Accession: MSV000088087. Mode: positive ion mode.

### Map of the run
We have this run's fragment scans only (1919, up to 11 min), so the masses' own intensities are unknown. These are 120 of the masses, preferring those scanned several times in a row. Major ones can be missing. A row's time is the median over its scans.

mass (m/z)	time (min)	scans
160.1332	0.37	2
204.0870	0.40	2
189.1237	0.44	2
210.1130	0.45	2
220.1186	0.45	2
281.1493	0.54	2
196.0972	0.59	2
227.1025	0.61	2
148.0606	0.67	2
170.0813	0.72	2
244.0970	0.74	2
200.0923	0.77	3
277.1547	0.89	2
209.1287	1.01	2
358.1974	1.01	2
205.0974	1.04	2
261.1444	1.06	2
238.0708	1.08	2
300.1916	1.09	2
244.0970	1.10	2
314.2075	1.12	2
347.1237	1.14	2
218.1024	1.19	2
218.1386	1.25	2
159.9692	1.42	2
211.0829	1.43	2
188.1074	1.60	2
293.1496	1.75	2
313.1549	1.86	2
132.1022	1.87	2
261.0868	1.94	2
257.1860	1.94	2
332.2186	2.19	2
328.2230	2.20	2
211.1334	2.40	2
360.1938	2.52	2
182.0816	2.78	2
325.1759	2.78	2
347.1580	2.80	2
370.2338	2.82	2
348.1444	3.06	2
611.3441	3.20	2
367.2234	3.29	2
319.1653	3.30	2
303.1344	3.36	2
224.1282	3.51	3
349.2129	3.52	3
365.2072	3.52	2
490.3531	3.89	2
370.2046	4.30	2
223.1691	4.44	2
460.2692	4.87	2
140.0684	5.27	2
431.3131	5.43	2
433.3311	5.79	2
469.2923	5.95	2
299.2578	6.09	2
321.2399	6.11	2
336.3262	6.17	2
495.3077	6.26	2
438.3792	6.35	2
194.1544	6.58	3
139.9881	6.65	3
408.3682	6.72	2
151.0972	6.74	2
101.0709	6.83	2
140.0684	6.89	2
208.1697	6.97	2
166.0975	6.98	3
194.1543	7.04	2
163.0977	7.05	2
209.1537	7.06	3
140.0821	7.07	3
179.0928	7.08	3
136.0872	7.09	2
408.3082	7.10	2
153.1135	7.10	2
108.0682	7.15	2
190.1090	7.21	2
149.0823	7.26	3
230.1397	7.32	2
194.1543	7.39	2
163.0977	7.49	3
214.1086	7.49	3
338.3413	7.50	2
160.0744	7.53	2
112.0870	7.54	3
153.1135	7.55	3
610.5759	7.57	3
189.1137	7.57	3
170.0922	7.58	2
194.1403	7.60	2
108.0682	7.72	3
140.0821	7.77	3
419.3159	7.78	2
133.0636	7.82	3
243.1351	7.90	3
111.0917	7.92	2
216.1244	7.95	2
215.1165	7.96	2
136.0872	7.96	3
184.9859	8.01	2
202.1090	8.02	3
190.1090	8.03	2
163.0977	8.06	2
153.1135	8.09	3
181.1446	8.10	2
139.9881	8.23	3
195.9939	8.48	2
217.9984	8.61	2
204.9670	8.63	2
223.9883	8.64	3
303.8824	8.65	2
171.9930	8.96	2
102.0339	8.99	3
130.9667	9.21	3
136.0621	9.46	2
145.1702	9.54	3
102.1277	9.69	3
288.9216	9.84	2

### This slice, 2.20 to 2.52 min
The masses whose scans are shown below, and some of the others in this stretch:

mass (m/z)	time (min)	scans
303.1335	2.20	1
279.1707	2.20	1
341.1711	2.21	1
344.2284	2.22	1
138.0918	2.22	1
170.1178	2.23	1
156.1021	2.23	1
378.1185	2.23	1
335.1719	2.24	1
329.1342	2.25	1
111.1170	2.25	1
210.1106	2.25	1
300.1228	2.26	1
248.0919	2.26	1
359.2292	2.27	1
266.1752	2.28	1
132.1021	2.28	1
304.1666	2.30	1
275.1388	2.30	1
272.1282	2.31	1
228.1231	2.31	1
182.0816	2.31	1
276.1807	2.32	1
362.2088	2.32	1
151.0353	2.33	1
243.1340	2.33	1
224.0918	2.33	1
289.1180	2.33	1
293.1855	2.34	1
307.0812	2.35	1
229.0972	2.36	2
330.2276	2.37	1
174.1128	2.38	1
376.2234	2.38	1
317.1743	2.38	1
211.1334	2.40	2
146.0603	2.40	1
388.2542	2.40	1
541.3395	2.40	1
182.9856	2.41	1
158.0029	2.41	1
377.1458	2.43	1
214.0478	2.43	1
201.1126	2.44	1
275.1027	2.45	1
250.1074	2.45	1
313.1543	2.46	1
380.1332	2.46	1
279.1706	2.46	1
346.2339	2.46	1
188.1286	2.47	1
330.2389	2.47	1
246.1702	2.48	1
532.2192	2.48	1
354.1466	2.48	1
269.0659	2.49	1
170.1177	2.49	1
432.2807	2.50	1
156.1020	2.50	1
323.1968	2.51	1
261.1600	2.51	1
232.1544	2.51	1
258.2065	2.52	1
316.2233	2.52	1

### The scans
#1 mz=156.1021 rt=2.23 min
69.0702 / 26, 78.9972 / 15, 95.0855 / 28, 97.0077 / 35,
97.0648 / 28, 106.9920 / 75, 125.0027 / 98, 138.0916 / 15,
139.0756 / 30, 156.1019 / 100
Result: Ion C8H14NO2+, likely [M+H]+ of C8H13NO2; structure open.

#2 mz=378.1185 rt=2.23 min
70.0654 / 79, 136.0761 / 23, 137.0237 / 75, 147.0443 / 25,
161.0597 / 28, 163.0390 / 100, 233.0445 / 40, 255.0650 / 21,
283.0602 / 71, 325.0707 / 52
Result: Composition C18H20NO8+; not identified further. Confidence 0.99.
Assigned peaks:
- 137.0237: C7H5O3+
- 147.0443: C9H7O2+
- 161.0597: C10H9O2+
- 163.0390: C9H7O3+
- 233.0445: C12H9O5+
- 255.0650: C15H11O4+
- 283.0602: C16H11O5+
- 325.0707: C18H13O6+ (loss of 2 H2O + NH3)

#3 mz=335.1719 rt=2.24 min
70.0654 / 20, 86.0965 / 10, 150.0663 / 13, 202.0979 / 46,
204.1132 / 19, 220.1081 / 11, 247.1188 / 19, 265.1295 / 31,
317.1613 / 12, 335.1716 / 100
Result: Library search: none. Ranked ion formulas (unconfirmed): C16H23N4O4+ 0.78. The first would be C16H22N4O4 as [M+H]+. Under C16H23N4O4+: peaks explained: 317.1613 C16H21N4O3+, 265.1295 C12H17N4O3+, 247.1188 C12H15N4O2+, 220.1081 C11H14N3O2+, 204.1132 C11H14N3O+, 202.0979 C11H12N3O+, 150.0663 C7H8N3O+, 86.0965 C5H12N+, 70.0654 C4H8N+. Neutral losses: H2O to 317.1613.

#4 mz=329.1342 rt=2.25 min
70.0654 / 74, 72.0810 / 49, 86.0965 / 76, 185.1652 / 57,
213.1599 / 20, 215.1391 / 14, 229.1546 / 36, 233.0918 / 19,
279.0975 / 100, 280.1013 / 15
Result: Ion C14H21N2O7+, likely [M+H]+ of C14H20N2O7; structure open. Confidence 0.95.
Assigned peaks:
- 70.0654: C4H8N+
- 72.0810: C4H10N+
- 86.0965: C5H12N+
- 213.1599: C11H21N2O2+
- 215.1391: C10H19N2O3+
- 229.1546: C11H21N2O3+ (loss of C3O4)
- 233.0918: C12H13N2O3+
- 279.0975: C13H15N2O5+
Possible structures for C14H20N2O7 [M+H]+ (probability):
- COC1=C(NC(C(=O)O)C(C)O)C=C(CO)CC1=NCC(=O)O (in silico): 10%
- CC=C(NC1=C(OC)C(=NCC(=O)O)CC(O)(CO)C1)C(=O)O: 8%
- not listed: 82%

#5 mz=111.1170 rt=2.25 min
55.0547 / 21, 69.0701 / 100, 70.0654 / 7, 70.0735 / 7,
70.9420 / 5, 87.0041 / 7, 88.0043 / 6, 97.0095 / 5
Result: Composition C8H15+; not identified further. Confidence 0.99.
Assigned peaks:
- 55.0547: C4H7+ (loss of C4H8)
- 69.0701: C5H9+ (loss of C3H6)

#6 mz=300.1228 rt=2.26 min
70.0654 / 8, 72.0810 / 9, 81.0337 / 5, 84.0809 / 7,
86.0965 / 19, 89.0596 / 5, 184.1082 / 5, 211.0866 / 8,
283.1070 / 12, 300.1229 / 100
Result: Tentative composition C17H18NO4+. This scan alone may not settle the call. Confidence 0.80.
Assigned peaks:
- 70.0654: C4H8N+
- 72.0810: C4H10N+
- 81.0337: C5H5O+
- 84.0809: C5H10N+
- 86.0965: C5H12N+
- 300.1229: precursor

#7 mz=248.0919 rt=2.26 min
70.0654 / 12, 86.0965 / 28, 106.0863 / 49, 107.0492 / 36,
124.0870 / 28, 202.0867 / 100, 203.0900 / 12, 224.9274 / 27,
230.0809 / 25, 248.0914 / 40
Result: Tentative composition C13H14NO4+. Confidence 0.70.
Assigned peaks:
- 70.0654: C4H8N+
- 107.0492: C7H7O+
- 202.0867: C12H12NO2+ (loss of CH2O2)
- 230.0809: C13H12NO3+ (loss of H2O)
- 248.0914: precursor

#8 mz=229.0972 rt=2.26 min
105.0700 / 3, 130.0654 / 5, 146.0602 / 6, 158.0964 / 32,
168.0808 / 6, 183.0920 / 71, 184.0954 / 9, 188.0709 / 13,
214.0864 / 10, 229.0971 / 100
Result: [M+H]+ of C13H12N2O2; best candidate, uncertain: CC1=NC(C(=O)O)Cc2c1[nH]c1ccccc21. Confidence 0.56.
Assigned peaks:
- 105.0700: C8H9+
- 130.0654: C9H8N+ (loss of C4H5NO2)
- 146.0602: C9H8NO+ (loss of C4H5NO)
- 158.0964: C11H12N+ (loss of C2HNO2)
- 168.0808: C12H10N+ (loss of CH3NO2)
- 183.0920: C12H11N2+ (loss of CH2O2)
- 188.0709: C11H10NO2+ (loss of C2H3N)
- 229.0971: precursor
Possible structures for C13H12N2O2 [M+H]+ (probability):
- CC1=NC(C(=O)O)Cc2c1[nH]c1ccccc21: 56%
- not listed: 44%

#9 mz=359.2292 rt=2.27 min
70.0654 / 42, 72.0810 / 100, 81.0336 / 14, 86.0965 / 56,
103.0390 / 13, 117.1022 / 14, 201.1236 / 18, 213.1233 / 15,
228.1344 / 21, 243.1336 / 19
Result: Ion C16H31N4O5+, likely [M+H]+ of C16H30N4O5; structure open. Confidence 0.90.
Assigned peaks:
- 70.0654: C4H8N+
- 72.0810: C4H10N+
- 81.0336: C5H5O+
- 86.0965: C5H12N+
- 103.0390: C4H7O3+
- 117.1022: C5H13N2O+
- 201.1236: C9H17N2O3+
- 213.1233: C10H17N2O3+
- 228.1344: C10H18N3O3+
- 243.1336: C11H19N2O4+

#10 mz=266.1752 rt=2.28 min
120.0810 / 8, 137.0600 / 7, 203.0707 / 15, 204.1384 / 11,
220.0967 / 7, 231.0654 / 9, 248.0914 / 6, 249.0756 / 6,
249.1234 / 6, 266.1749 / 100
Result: Tentative composition C15H24NO3+.

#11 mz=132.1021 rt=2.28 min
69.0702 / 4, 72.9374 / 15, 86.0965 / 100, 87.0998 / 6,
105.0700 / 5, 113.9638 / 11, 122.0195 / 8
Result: Ion C6H14NO2+, likely [M+H]+ of C6H13NO2; structure open. Confidence 0.99.
Assigned peaks:
- 69.0702: C5H9+ (loss of CH5NO2)
- 86.0965: C5H12N+ (loss of CH2O2)
Possible structures for C6H13NO2 [M+H]+ (probability):
- Leucine, CC(C)CC(N)C(=O)O: 29%
- Isoleucine, CCC(C)C(N)C(=O)O: 12%
- Norleucine, CCCCC(N)C(=O)O: 5%
- not listed: 54%

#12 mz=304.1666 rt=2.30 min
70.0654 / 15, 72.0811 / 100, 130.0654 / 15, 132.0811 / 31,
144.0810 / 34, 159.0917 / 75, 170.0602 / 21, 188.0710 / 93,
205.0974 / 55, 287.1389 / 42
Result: Level 3: C16H21N3O3 | [M+H]+ | Val-trp or isomer | C(C)(C)C(N)C(=O)NC(Cc1c[nH]c2ccccc12)C(=O)O. Compound class: Carboxylic acids and derivatives.
Assigned peaks:
- 70.0654: C4H8N+
- 72.0811: C4H10N+
- 130.0654: C9H8N+
- 132.0811: C9H10N+
- 144.0810: C10H10N+
- 159.0917: C10H11N2+
- 170.0602: C11H8NO+
- 188.0710: C11H10NO2+
- 205.0974: C11H13N2O2+ (loss of C5H9NO)
- 287.1389: C16H19N2O3+ (loss of NH3)

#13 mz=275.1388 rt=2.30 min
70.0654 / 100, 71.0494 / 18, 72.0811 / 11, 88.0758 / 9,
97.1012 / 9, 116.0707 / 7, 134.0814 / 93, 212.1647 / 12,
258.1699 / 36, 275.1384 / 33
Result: Composition C15H19N2O3+; not identified further. Confidence 0.97. Likely class: Carboxylic acids and derivatives. This scan alone may not settle the call.
Assigned peaks:
- 70.0654: C4H8N+
- 71.0494: C4H7O+
- 72.0811: C4H10N+
- 88.0758: C4H10NO+
- 97.1012: C7H13+
- 116.0707: C5H10NO2+
- 134.0814: C5H12NO3+
- 275.1384: precursor

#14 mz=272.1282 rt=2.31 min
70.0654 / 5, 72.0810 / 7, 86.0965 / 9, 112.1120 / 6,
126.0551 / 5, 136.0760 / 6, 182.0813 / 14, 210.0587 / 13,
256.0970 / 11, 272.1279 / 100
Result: Ion C16H18NO3+, likely [M+H]+ of C16H17NO3; structure open. Confidence 0.79.
Assigned peaks:
- 70.0654: C4H8N+
- 72.0810: C4H10N+
- 86.0965: C5H12N+
- 126.0551: C6H8NO2+
- 136.0760: C8H10NO+
- 182.0813: C9H12NO3+ (loss of C7H6)
- 256.0970: C15H14NO3+ (loss of CH4)
- 272.1279: precursor

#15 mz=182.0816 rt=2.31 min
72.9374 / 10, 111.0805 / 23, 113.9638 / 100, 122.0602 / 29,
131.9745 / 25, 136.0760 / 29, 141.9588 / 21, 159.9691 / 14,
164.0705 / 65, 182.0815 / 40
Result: Tentative composition C9H12NO3+.

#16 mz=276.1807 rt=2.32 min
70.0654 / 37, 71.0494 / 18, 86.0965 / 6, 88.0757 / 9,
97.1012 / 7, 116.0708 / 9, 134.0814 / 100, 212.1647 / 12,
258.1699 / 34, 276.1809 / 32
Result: Ion C13H26NO5+, likely [M+H]+ of C13H25NO5; structure open. Confidence 0.96.
Assigned peaks:
- 70.0654: C4H8N+
- 71.0494: C4H7O+
- 86.0965: C5H12N+
- 88.0757: C4H10NO+
- 97.1012: C7H13+
- 116.0708: C5H10NO2+
- 134.0814: C5H12NO3+
- 212.1647: C12H22NO2+ (loss of CH2O2 + H2O)
- 258.1699: C13H24NO4+ (loss of H2O)
- 276.1809: precursor

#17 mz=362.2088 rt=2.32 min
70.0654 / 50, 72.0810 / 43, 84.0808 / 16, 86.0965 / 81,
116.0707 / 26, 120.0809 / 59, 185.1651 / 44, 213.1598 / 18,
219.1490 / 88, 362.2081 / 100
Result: Ion C19H28N3O4+, likely [M+H]+ of C19H27N3O4; structure open. Confidence 0.78.
Assigned peaks:
- 70.0654: C4H8N+
- 72.0810: C4H10N+
- 84.0808: C5H10N+
- 86.0965: C5H12N+
- 116.0707: C5H10NO2+
- 120.0809: C8H10N+
- 185.1651: C10H21N2O+
- 213.1598: C11H21N2O2+
- 219.1490: C13H19N2O+
- 362.2081: precursor
Possible structures for C19H27N3O4 [M+H]+ (probability):
- Val-Phe-Pro, CC(C)C(N)C(=O)NC(Cc1ccccc1)C(=O)N1CCCC1C(=O)O: 33%
- not listed: 67%

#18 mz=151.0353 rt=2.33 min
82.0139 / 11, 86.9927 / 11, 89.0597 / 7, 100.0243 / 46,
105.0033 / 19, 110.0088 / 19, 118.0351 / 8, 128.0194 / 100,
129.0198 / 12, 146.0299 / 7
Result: Reads as magnesium adduct ion (MgC5H7N2O2+). Confidence 0.79.

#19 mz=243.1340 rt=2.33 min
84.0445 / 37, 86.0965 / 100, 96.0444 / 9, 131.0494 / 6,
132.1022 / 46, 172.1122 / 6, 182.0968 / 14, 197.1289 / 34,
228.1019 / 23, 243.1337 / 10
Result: Composition C11H19N2O4+; not identified further. Confidence 1.00. Likely class: Carboxylic acids and derivatives.
Assigned peaks:
- 84.0445: C4H6NO+
- 86.0965: C5H12N+
- 96.0444: C5H6NO+
- 131.0494: C9H7O+
- 132.1022: C6H14NO2+
- 197.1289: C10H17N2O2+ (loss of CH2O2)
- 243.1337: precursor

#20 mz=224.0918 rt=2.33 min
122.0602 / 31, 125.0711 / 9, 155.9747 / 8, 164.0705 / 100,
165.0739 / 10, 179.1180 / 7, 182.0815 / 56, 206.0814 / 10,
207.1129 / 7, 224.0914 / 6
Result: Ion C11H14NO4+, likely [M+H]+ of C11H13NO4; structure open. Confidence 0.89.
Assigned peaks:
- 122.0602: C7H8NO+
- 164.0705: C9H10NO2+ (loss of C2H4O2)
- 182.0815: C9H12NO3+ (loss of C2H2O)
- 206.0814: C11H12NO3+ (loss of H2O)
- 224.0914: precursor

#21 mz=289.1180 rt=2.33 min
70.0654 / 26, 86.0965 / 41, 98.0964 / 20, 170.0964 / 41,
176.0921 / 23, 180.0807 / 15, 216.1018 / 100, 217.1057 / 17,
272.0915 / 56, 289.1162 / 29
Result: Composition C15H17N2O4+; not identified further. Confidence 0.98. Likely class: Harmala alkaloids.
Assigned peaks:
- 70.0654: C4H8N+
- 86.0965: C5H12N+
- 98.0964: C6H12N+
- 170.0964: C12H12N+
- 180.0807: C13H10N+
- 216.1018: C13H14NO2+ (loss of C2H3NO2)
- 272.0915: C15H14NO4+ (loss of NH3)
- 289.1162: precursor

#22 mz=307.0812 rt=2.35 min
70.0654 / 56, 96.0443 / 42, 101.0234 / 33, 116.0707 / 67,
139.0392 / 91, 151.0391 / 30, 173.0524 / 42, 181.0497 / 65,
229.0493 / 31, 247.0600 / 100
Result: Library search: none. Formula: undetermined. Neutral losses: C2H4O2 to 247.0600. Low-mass fragments fit 139.0392 C7H7O3+, 116.0707 C5H10NO2+, 101.0234 C4H5O3+, 96.0443 C5H6NO+, 70.0654 C4H8N+.

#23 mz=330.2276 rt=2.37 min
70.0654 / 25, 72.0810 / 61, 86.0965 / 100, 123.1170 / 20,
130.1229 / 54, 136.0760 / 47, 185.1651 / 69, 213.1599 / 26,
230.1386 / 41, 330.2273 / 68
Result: Ion C17H32NO5+, likely [M+H]+ of C17H31NO5; structure open. This scan alone may not settle the call. Confidence 0.90.
Assigned peaks:
- 70.0654: C4H8N+
- 72.0810: C4H10N+
- 86.0965: C5H12N+
- 123.1170: C9H15+
- 130.1229: C7H16NO+
- 136.0760: C8H10NO+
- 230.1386: C11H20NO4+
- 330.2273: precursor

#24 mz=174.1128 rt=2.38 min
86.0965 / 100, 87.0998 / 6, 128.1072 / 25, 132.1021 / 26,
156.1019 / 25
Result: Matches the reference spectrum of N-acetyl-l-leucine. Formula C8H15NO3, ion [M+H]+, structure CC(=O)NC(CC(C)C)C(=O)O. Regioisomers cannot be ruled out by MS2.
Assigned peaks:
- 86.0965: C5H12N+ (loss of C3H4O3)
- 128.1072: C7H14NO+ (loss of CH2O2)
- 132.1021: C6H14NO2+ (loss of C2H2O)
- 156.1019: C8H14NO2+ (loss of H2O)

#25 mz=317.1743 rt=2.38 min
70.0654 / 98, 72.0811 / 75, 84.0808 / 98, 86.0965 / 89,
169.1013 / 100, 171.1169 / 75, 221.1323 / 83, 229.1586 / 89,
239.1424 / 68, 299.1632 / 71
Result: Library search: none. Formula: undetermined. Neutral losses: H2O to 299.1632, C6H10O4 to 171.1169. Low-mass fragments fit 171.1169 C13H15+, 169.1013 C13H13+, 86.0965 C5H12N+, 84.0808 C5H10N+, 72.0811 C4H10N+, 70.0654 C4H8N+.

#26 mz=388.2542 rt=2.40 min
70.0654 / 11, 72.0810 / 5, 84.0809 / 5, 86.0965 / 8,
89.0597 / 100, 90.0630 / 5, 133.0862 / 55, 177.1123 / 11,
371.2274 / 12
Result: Likely Octaethylene glycol, OCCOCCOCCOCCOCCOCCOCCOCCO (C16H34O9, [M+NH4]+). Confidence 0.89. Likely class: Organooxygen compounds.
Assigned peaks:
- 89.0597: C4H9O2+
- 133.0862: C6H13O3+
- 177.1123: C8H17O4+
- 371.2274: C16H35O9+ (loss of NH3)
Possible structures for C16H34O9 [M+NH4]+ (probability):
- Octaethylene glycol, OCCOCCOCCOCCOCCOCCOCCOCCO: 89%
- not listed: 11%

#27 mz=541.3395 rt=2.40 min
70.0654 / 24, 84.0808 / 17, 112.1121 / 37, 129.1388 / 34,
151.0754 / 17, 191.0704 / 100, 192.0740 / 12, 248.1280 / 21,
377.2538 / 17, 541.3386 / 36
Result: Ion C30H45N4O5+, likely [M+H]+ of C30H44N4O5; structure open. Confidence 0.88.
Assigned peaks:
- 70.0654: C4H8N+
- 84.0808: C5H10N+
- 112.1121: C7H14N+
- 129.1388: C7H17N2+
- 151.0754: C9H11O2+
- 191.0704: C11H11O3+
- 248.1280: C14H18NO3+
- 377.2538: C20H33N4O3+
- 541.3386: precursor

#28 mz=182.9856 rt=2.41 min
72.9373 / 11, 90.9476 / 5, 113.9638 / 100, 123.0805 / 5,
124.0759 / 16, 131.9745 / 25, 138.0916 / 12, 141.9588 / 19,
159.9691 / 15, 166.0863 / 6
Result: Reads as inorganic or metal-containing ion. Confidence 0.80.

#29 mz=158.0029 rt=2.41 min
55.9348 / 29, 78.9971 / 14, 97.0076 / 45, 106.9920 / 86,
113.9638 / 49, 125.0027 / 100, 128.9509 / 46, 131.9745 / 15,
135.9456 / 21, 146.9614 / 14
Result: Reads as iron adduct ion (FeC5H10O2+). This scan alone may not settle the call. Confidence 0.95.

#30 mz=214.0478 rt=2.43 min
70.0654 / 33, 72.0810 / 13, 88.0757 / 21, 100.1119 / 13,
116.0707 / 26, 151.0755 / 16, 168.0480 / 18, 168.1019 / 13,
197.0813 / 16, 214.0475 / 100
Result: Tentative composition C10H9NNaO3+. Another ion of the same compound would help confirm this.

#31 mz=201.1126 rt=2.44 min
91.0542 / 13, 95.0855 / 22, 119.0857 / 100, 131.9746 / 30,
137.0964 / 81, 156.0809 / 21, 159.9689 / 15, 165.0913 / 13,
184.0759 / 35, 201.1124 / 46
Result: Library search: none. Formula: undetermined. Neutral losses: 2 H2O to 165.0913, CH2O2 + H2O to 137.0964. Low-mass fragments fit 156.0809 C11H10N+, 137.0964 C9H13O+, 95.0855 C7H11+.

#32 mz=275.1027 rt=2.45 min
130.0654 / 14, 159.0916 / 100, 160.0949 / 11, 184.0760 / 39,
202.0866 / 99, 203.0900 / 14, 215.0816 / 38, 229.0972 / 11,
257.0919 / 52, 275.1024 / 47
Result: Formula C14H14N2O4 ([M+H]+), rings plus double bonds: 9. No structure assigned.
Assigned peaks:
- 130.0654: C9H8N+
- 159.0916: C10H11N2+
- 184.0760: C12H10NO+ (loss of C2H5NO3)
- 202.0866: C12H12NO2+ (loss of C2H3NO2)
- 215.0816: C12H11N2O2+ (loss of C2H4O2)
- 229.0972: C13H13N2O2+ (loss of CH2O2)
- 257.0919: C14H13N2O3+ (loss of H2O)
- 275.1024: precursor

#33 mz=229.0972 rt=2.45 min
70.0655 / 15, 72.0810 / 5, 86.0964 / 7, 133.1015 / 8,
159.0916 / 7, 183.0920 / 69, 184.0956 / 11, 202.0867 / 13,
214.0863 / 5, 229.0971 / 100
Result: Tentative composition C13H13N2O2+. Confidence 0.78.
Assigned peaks:
- 70.0655: C4H8N+
- 133.1015: C10H13+ (loss of C3N2O2)
- 159.0916: C10H11N2+ (loss of C3H2O2)
- 183.0920: C12H11N2+ (loss of CH2O2)
- 202.0867: C12H12NO2+ (loss of HCN)
- 229.0971: precursor

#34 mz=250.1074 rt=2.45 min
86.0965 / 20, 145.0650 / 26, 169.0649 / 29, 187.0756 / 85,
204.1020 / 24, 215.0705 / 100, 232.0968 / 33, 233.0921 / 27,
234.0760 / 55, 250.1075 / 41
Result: Composition C13H16NO4+; not identified further. Confidence 0.99.
Assigned peaks:
- 145.0650: C10H9O+
- 169.0649: C12H9O+
- 187.0756: C12H11O2+ (loss of CH5NO2)
- 204.1020: C12H14NO2+ (loss of CH2O2)
- 215.0705: C13H11O3+ (loss of H2O + NH3)
- 232.0968: C13H14NO3+ (loss of H2O)
- 234.0760: C12H12NO4+ (loss of CH4)
- 250.1075: precursor

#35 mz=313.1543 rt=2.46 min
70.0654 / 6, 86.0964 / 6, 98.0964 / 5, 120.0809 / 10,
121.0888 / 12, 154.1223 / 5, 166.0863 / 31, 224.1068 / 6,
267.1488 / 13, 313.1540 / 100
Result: Ion C18H21N2O3+, likely [M+H]+ of C18H20N2O3; structure open. Confidence 0.95. Likely class: Carboxylic acids and derivatives.
Assigned peaks:
- 70.0654: C4H8N+
- 86.0964: C5H12N+
- 98.0964: C6H12N+
- 120.0809: C8H10N+
- 121.0888: C8H11N+•
- 154.1223: C9H16NO+
- 166.0863: C9H12NO2+
- 224.1068: C15H14NO+ (loss of C3H7NO2)
- 267.1488: C17H19N2O+ (loss of CH2O2)
- 313.1540: precursor
Possible structures for C18H20N2O3 [M+H]+ (probability):
- Phe-Phe, NC(Cc1ccccc1)C(=O)NC(Cc1ccccc1)C(=O)O: 15%
- not listed: 85%

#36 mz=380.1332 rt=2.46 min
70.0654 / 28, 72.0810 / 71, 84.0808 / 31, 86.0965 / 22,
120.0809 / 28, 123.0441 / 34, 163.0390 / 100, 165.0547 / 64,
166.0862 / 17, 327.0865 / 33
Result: Composition C18H22NO8+; not identified further. Confidence 0.94.
Assigned peaks:
- 123.0441: C7H7O2+
- 163.0390: C9H7O3+
- 165.0547: C9H9O3+
- 166.0862: C9H12NO2+
- 327.0865: C18H15O6+ (loss of 2 H2O + NH3)

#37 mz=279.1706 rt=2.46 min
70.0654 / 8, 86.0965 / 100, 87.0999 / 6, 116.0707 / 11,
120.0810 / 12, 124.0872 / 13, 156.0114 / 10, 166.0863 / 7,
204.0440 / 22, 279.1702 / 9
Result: Ion C15H23N2O3+, likely [M+H]+ of C15H22N2O3; structure open. Confidence 0.95. Likely class: Carboxylic acids and derivatives.
Assigned peaks:
- 70.0654: C4H8N+
- 86.0965: C5H12N+
- 116.0707: C5H10NO2+
- 120.0810: C8H10N+
- 166.0863: C9H12NO2+
- 279.1702: precursor
Possible structures for C15H22N2O3 [M+H]+ (probability):
- H-Ile-Phe, CCC(C)C(N)C(=O)NC(Cc1ccccc1)C(=O)O: 16%
- H-Leu-Phe-OH, CC(C)CC(N)C(=O)NC(Cc1ccccc1)C(=O)O: 12%
- not listed: 72%

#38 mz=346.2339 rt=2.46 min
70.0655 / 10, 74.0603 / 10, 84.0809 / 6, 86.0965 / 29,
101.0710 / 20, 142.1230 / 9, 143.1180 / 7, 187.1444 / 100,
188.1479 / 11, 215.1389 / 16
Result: Ion C16H32N3O5+, likely [M+H]+ of C16H31N3O5; structure open. Confidence 0.95. Likely class: Polypeptides.
Assigned peaks:
- 70.0655: C4H8N+
- 74.0603: C3H8NO+
- 84.0809: C5H10N+
- 86.0965: C5H12N+
- 101.0710: C4H9N2O+
- 142.1230: C8H16NO+
- 143.1180: C7H15N2O+
- 187.1444: C9H19N2O2+
- 215.1389: C10H19N2O3+
Possible structures for C16H31N3O5 [M+H]+ (probability):
- Thr-Ile-Ile, CCC(C)C(NC(=O)C(NC(=O)C(N)C(C)O)C(C)CC)C(=O)O: 13%
- Thr-Ile-Leu, CCC(C)C(NC(=O)C(N)C(C)O)C(=O)NC(CC(C)C)C(=O)O: 7%
- Thr-Leu-Ile, CCC(C)C(NC(=O)C(CC(C)C)NC(=O)C(N)C(C)O)C(=O)O: 5%
- not listed: 75%

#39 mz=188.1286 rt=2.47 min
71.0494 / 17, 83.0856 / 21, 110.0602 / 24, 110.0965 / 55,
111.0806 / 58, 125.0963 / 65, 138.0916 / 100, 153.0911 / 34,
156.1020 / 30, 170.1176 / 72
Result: Composition C9H18NO3+; not identified further. Confidence 0.96.
Assigned peaks:
- 71.0494: C4H7O+
- 83.0856: C6H11+
- 110.0602: C6H8NO+
- 110.0965: C7H12N+ (loss of C2H6O3)
- 111.0806: C7H11O+ (loss of C2H7NO2)
- 125.0963: C8H13O+ (loss of CH5NO2)
- 138.0916: C8H12NO+
- 153.0911: C9H13O2+ (loss of H2O + NH3)
- 156.1020: C8H14NO2+ (loss of CH4O)
- 170.1176: C9H16NO2+ (loss of H2O)

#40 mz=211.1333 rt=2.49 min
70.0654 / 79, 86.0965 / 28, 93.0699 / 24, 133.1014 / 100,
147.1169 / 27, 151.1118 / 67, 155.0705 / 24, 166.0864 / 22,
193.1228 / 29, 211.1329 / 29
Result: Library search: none. Formula: undetermined. Neutral losses: H2O to 193.1228, C4H8 to 155.0705, C2H4O2 to 151.1118, CH2O2 + H2O to 147.1169. Low-mass fragments fit 155.0705 C8H11O3+, 151.1118 C10H15O+, 147.1169 C11H15+, 133.1014 C10H13+, 93.0699 C7H9+, 86.0965 C5H12N+.

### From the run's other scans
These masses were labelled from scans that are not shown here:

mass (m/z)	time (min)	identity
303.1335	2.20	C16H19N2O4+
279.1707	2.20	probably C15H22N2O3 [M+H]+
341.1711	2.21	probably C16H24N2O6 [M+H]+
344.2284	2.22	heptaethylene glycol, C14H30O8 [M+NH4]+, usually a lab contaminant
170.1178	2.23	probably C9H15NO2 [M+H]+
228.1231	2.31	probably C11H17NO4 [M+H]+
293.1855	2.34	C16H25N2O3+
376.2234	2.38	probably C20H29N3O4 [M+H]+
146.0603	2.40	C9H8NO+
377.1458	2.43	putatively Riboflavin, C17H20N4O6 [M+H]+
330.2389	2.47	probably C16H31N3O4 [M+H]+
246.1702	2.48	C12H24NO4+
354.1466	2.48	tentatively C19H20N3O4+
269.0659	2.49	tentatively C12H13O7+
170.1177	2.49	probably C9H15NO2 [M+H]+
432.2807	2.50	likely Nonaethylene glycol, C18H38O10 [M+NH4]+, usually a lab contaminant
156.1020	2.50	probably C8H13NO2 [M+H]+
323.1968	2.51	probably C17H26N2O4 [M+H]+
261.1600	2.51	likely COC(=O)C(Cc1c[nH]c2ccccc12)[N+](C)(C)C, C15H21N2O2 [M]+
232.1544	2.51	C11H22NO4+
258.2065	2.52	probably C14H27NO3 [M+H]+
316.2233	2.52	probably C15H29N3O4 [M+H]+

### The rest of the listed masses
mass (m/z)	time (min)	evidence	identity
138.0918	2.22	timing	probably [M+H-H2O]+ of the molecule that gives 156.1021 (C8H13NO2)
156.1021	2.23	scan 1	probably C8H13NO2 [M+H]+
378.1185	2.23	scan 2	C18H20NO8+
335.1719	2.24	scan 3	unknown
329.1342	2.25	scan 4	probably C14H20N2O7 [M+H]+
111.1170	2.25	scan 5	C8H15+
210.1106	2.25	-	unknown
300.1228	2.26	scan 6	tentatively C17H18NO4+
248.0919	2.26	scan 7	tentatively C13H14NO4+
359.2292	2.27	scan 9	probably C16H30N4O5 [M+H]+
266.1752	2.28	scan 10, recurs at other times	tentatively C15H24NO3+ (perhaps background, or a peak's tail)
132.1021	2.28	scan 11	probably C6H13NO2 [M+H]+
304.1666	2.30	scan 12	tentatively Val-trp or an isomer, C16H21N3O3 [M+H]+
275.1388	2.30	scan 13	probably C15H19N2O3+
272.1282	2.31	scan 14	probably C16H17NO3 [M+H]+
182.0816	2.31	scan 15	tentatively C9H12NO3+
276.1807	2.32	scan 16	probably C13H25NO5 [M+H]+
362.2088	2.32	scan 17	probably C19H27N3O4 [M+H]+
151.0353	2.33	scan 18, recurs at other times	probably a magnesium adduct ion (perhaps background, or a peak's tail)
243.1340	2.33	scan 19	C11H19N2O4+
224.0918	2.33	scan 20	probably C11H13NO4 [M+H]+
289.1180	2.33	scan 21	C15H17N2O4+
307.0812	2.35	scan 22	unknown
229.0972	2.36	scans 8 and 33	tentatively CC1=NC(C(=O)O)Cc2c1[nH]c1ccccc21, C13H12N2O2 [M+H]+
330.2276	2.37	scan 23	probably C17H31NO5 [M+H]+
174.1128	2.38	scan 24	putatively N-acetyl-l-leucine or an isomer, C8H15NO3 [M+H]+
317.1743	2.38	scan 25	unknown
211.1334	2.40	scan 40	unknown
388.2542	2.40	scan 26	likely Octaethylene glycol, C16H34O9 [M+NH4]+, usually a lab contaminant
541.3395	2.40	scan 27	probably C30H44N4O5 [M+H]+
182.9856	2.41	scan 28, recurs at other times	probably an inorganic or metal-containing ion (perhaps background, or a peak's tail)
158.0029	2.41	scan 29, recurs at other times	probably an iron adduct ion (perhaps background, or a peak's tail)
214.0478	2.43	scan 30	tentatively C10H9NNaO3+
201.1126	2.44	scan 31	unknown
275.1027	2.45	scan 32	probably C14H14N2O4 [M+H]+
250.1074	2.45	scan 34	C13H16NO4+
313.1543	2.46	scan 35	probably C18H20N2O3 [M+H]+
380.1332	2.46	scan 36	C18H22NO8+
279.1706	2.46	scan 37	probably C15H22N2O3 [M+H]+
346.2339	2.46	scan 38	probably C16H31N3O5 [M+H]+
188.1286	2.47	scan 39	C9H18NO3+
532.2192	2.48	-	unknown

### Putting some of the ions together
- At 2.23 min, 2 masses probably come from one molecule, C8H13NO2: 156.1021 [M+H]+ and 138.0918 [M+H-H2O]+.